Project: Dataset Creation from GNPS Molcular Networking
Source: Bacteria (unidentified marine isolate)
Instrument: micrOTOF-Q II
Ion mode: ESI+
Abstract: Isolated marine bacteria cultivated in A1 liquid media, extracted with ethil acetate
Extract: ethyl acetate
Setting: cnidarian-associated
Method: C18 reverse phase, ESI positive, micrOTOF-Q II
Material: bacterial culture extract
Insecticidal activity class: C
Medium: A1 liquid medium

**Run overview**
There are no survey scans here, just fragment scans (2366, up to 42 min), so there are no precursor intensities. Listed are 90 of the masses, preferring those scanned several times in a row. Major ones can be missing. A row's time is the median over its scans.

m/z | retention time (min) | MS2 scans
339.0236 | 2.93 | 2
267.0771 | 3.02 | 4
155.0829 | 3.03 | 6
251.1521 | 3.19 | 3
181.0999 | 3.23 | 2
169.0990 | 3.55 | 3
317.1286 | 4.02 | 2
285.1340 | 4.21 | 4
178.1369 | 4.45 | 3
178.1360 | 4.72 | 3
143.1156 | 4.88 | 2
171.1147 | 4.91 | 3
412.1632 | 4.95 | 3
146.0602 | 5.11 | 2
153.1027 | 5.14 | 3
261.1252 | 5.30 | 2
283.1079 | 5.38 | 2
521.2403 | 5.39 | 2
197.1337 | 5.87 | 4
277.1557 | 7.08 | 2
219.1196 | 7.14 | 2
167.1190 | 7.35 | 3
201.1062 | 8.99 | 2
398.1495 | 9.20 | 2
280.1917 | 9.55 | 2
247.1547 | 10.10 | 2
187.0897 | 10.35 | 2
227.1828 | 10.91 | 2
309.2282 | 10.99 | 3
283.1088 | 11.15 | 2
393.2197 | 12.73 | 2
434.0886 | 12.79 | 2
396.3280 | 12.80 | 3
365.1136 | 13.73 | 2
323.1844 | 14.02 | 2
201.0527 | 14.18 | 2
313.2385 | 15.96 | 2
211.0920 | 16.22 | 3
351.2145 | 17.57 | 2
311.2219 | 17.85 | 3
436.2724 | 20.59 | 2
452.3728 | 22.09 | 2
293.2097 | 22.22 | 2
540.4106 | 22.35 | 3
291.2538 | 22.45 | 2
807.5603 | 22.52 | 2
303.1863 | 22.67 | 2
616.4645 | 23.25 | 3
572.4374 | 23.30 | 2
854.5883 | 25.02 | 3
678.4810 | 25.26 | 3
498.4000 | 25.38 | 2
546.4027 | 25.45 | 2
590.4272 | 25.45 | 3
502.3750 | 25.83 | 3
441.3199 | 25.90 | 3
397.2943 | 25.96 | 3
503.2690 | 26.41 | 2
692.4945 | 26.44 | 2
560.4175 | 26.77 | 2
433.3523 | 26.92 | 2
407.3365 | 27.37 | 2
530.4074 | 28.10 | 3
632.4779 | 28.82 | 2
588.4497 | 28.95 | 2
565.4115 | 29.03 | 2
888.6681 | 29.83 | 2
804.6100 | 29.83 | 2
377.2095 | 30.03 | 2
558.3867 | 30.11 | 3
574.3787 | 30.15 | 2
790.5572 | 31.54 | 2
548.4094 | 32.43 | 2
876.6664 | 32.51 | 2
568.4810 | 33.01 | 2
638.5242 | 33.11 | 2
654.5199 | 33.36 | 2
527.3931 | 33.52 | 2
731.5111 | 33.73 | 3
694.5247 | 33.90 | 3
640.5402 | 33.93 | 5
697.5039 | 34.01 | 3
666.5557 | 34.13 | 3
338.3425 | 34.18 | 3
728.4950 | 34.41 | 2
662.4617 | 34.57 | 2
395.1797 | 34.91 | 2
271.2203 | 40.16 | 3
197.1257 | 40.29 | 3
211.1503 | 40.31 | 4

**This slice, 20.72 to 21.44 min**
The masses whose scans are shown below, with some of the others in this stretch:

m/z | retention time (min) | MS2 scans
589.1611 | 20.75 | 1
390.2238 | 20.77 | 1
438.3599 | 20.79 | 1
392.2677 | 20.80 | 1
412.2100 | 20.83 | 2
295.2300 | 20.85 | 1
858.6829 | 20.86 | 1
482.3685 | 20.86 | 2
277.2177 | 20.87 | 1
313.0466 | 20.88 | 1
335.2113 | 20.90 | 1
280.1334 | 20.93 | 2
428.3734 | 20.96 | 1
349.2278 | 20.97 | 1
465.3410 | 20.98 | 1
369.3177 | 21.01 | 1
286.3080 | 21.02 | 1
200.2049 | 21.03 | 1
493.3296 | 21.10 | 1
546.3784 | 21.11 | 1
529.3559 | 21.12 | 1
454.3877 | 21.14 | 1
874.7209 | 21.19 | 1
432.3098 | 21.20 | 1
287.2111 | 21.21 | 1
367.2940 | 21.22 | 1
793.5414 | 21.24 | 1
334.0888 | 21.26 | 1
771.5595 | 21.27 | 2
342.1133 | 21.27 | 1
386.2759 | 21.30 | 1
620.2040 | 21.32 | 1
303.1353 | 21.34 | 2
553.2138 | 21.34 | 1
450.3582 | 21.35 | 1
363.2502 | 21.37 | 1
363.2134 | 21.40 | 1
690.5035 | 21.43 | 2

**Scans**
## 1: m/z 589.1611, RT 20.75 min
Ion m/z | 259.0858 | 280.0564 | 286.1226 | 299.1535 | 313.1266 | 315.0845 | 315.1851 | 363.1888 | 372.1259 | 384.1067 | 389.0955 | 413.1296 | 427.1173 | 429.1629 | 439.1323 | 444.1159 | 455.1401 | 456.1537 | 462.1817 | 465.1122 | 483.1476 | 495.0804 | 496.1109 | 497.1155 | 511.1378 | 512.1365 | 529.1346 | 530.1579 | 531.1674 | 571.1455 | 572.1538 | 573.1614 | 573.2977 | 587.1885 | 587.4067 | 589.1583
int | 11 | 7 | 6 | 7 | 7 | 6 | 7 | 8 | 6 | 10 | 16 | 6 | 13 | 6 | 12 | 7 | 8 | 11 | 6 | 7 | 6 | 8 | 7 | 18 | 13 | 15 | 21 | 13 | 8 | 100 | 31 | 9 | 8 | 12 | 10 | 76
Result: Mass differences fit H2O to 571.1455, C2H4O2 to 529.1346.

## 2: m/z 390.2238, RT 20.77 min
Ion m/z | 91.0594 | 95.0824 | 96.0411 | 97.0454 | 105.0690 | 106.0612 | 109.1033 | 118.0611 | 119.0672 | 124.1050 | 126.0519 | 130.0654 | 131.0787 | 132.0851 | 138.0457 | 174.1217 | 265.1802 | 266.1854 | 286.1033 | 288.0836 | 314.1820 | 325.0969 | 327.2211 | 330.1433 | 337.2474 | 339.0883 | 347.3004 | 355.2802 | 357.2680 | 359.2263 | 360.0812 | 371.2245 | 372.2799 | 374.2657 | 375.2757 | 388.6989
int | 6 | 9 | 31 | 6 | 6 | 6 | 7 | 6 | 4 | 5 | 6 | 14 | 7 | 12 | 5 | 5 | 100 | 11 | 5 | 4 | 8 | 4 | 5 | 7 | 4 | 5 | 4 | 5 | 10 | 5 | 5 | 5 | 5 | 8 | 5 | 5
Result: Low-mass fragments fit 174.1217 C7H16N3O2+, 130.0654 C9H8N+, 105.0690 C8H9+.

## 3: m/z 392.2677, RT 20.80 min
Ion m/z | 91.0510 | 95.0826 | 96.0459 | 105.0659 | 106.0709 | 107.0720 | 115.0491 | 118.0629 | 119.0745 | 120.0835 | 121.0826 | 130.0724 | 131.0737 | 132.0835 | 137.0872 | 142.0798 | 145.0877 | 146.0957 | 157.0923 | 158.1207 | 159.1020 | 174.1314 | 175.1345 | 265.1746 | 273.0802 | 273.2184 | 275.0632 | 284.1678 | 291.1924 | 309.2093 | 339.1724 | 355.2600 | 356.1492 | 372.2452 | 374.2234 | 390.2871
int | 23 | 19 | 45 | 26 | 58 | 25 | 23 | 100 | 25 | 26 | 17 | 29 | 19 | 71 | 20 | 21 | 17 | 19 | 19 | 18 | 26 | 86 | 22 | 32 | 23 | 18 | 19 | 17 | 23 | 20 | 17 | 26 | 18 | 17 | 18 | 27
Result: Low-mass fragments fit 146.0957 C10H12N+, 115.0491 C4H7N2O2+.

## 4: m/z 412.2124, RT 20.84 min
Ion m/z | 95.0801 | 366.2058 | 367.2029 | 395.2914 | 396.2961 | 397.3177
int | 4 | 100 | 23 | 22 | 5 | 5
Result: Best ion formula, uncertain: C24H30NO5+. Estimated probability 0.57.
Peaks: 366.2058 C23H28NO3+ loss of CH2O2

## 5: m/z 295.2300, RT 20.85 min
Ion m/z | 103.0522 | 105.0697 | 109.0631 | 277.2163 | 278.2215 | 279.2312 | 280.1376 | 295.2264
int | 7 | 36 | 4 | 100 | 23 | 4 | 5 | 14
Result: Best ion formula, uncertain: C18H31O3+. Another ion of the same compound would help confirm this. Estimated probability 0.53.
Peaks: 105.0697 C8H9+; 277.2163 C18H29O2+ loss of H2O; 295.2264 C18H31O3+ precursor

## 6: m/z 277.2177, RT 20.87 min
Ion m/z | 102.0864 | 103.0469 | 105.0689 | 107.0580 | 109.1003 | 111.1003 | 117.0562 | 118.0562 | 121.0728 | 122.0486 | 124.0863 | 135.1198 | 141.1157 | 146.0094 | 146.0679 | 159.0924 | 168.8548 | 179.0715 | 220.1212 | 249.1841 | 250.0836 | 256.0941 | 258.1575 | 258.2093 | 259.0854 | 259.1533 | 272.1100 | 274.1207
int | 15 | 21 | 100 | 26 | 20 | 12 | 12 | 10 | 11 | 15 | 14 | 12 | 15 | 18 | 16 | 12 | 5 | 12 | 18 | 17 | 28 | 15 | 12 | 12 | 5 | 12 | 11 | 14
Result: Best ion formula, uncertain: C18H29O2+. Some main peaks are unassigned, so the spectrum may be mixed.

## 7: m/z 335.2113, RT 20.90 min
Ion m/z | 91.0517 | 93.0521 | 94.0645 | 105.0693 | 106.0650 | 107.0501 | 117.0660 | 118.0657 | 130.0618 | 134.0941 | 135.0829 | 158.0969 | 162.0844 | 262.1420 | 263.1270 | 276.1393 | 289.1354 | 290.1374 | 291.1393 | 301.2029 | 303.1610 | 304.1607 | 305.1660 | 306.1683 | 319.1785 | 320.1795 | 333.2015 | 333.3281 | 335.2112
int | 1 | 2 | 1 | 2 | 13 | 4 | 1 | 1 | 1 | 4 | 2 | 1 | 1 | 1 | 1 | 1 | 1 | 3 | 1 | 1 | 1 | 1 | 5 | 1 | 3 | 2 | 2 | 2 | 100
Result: Low-mass fragments fit 106.0650 C7H8N+, 105.0693 C8H9+, 94.0645 C6H8N+.

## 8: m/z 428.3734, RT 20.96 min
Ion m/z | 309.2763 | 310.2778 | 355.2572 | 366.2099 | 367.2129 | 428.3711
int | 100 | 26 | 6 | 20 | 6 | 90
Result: Best ion formula, uncertain: C25H50NO4+. Estimated probability 0.75.
Peaks: 309.2763 C20H37O2+; 428.3711 C25H50NO4+ precursor

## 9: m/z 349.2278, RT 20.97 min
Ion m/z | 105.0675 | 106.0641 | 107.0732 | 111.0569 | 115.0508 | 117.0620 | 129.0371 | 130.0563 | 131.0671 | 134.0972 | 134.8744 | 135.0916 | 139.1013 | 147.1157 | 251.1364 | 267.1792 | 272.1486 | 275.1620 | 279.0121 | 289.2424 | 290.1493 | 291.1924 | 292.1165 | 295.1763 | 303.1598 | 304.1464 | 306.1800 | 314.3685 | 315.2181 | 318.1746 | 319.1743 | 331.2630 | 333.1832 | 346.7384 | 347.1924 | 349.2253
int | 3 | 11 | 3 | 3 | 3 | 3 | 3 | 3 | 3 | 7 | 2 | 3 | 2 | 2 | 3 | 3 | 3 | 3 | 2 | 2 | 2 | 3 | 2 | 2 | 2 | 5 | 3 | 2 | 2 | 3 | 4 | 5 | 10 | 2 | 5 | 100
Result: Low-mass fragments fit 147.1157 C11H15+, 106.0641 C7H8N+.

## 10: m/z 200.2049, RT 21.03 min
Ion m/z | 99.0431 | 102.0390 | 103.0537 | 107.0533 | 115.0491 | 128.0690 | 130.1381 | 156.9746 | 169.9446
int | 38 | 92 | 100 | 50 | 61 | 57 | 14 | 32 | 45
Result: Unknown.

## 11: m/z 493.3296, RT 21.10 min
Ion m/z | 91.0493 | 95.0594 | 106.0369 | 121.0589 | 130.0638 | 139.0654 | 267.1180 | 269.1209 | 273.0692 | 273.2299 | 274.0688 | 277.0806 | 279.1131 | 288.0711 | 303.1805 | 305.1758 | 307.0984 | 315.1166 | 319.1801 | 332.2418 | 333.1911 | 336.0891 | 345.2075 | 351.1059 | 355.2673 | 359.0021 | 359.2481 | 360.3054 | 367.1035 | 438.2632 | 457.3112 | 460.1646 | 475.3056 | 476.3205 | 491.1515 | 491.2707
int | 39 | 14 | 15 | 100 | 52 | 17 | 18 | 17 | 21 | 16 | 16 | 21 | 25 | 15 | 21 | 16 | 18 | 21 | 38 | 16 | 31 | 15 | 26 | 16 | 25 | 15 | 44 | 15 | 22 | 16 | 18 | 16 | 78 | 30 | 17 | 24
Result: Low-mass fragments fit 130.0638 C9H8N+, 95.0594 C5H7N2+.

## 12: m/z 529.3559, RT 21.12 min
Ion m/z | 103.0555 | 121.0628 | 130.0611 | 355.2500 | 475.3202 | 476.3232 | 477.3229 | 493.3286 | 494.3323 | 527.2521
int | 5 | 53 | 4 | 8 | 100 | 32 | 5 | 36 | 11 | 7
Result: Mass differences fit 2 H2O to 493.3286, 3 H2O to 475.3202.

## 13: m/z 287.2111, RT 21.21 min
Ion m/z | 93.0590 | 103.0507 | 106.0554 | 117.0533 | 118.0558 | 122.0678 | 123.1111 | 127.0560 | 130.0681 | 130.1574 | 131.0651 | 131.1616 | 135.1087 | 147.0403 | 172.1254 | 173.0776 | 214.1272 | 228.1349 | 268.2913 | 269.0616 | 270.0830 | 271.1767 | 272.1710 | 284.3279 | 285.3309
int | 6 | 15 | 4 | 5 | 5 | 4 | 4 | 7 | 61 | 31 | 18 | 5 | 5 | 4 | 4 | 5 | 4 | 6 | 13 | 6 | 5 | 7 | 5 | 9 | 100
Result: Not annotated.

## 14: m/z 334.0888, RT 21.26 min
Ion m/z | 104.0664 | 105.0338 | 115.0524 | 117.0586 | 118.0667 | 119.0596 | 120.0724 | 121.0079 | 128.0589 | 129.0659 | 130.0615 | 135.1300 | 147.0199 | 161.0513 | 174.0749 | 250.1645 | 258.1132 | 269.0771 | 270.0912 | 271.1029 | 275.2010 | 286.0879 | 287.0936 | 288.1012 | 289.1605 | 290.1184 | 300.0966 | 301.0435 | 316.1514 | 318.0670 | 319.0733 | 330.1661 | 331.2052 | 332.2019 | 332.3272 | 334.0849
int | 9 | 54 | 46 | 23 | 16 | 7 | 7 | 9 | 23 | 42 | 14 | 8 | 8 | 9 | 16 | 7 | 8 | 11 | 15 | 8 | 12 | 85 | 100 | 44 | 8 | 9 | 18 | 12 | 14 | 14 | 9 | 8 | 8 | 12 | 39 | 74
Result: Low-mass fragments fit 119.0596 C7H7N2+.

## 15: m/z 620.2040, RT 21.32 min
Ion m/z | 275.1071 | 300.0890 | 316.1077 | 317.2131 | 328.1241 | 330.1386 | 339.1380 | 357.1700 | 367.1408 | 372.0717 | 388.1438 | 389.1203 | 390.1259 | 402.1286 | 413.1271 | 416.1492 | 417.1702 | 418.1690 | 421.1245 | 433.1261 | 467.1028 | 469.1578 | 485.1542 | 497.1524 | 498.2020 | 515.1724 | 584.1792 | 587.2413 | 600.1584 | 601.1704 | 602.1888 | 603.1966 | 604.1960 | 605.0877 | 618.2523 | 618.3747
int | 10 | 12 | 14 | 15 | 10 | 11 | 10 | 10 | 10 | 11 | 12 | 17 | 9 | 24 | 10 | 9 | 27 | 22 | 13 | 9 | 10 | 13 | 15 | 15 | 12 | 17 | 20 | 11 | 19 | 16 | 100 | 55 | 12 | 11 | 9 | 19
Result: Best ion formula, uncertain: C26H31N9NaO6S+. Estimated probability 0.57.
Peaks: 515.1724 C23H24N8NaO5+; 602.1888 C26H29N9NaO5S+ loss of H2O; 603.1966 C26H30N9NaO5S+•

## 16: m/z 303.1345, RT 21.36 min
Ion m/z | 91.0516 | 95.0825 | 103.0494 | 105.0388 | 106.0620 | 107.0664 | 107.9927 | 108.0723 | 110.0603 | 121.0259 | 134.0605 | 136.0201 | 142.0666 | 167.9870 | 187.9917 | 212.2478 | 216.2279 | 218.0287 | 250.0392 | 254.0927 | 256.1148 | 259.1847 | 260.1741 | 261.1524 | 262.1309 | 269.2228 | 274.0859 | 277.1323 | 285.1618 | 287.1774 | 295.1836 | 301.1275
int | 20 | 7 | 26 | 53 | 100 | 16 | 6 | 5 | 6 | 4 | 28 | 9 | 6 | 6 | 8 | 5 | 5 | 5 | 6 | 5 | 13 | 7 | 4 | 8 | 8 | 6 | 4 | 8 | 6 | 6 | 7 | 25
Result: Low-mass fragments fit 110.0603 C6H8NO+, 103.0494 C3H7N2O2+.

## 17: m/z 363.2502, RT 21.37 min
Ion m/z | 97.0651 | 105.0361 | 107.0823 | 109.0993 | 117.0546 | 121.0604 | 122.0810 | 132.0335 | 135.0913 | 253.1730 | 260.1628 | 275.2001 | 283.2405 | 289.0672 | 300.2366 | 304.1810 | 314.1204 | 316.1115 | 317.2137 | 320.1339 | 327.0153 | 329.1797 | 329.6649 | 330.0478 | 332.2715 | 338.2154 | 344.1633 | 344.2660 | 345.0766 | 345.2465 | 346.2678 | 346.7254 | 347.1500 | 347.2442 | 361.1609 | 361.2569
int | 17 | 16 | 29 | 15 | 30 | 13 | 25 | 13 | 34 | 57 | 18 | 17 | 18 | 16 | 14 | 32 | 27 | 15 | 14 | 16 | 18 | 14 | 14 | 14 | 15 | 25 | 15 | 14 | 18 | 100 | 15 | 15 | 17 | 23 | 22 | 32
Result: Low-mass fragments fit 122.0810 C4H12NO3+, 117.0546 C5H9O3+, 97.0651 C6H9O+.

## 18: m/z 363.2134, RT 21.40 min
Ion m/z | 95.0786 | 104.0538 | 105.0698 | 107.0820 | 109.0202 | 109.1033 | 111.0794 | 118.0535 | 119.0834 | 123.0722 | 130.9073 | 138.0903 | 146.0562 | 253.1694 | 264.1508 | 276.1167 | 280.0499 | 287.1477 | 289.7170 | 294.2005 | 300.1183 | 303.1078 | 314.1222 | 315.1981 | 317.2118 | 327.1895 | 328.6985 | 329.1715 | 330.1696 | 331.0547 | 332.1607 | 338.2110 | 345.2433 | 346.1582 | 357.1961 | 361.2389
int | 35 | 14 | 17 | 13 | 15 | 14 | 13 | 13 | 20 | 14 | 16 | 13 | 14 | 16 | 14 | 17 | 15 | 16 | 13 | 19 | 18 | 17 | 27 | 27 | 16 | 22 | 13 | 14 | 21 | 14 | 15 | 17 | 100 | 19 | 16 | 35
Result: Mass differences fit 2 H2O to 327.1895. Low-mass fragments fit 105.0698 C8H9+.

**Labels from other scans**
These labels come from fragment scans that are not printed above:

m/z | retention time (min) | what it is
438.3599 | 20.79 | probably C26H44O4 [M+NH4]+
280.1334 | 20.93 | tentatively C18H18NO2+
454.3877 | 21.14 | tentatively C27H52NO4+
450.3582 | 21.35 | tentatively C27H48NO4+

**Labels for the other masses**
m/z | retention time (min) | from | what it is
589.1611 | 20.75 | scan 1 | not assigned
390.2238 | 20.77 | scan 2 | not assigned
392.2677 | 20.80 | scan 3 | not assigned
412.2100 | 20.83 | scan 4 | tentatively C24H30NO5+
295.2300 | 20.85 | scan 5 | tentatively C18H31O3+
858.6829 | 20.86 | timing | probably [2M+NH4]+ of the molecule that gives 438.3599 (C26H44O4)
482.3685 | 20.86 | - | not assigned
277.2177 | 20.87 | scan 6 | tentatively C18H29O2+ (the spectrum may be mixed)
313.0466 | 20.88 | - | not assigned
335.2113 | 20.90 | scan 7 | not assigned
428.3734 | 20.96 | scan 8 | tentatively C25H50NO4+
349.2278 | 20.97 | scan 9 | not assigned
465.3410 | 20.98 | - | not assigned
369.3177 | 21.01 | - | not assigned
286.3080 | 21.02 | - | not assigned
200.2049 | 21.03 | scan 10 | not assigned
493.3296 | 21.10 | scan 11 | not assigned
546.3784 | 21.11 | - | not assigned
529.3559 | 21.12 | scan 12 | not assigned
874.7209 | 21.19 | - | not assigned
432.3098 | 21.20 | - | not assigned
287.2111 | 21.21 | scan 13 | not assigned
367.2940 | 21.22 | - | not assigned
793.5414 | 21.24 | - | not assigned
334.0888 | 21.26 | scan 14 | not assigned
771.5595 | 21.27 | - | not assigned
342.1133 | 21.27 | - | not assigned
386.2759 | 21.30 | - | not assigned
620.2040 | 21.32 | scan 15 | tentatively C26H31N9NaO6S+
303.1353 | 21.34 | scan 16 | not assigned
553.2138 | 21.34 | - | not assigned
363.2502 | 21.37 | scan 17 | not assigned
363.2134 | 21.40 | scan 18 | not assigned
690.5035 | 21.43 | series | likely an ethoxylated polymer, in a series with steps of C2H4O

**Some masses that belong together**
- At 20.79 min, 2 masses probably come from one molecule, C26H44O4: 438.3599 [M+NH4]+ and 858.6829 [2M+NH4]+.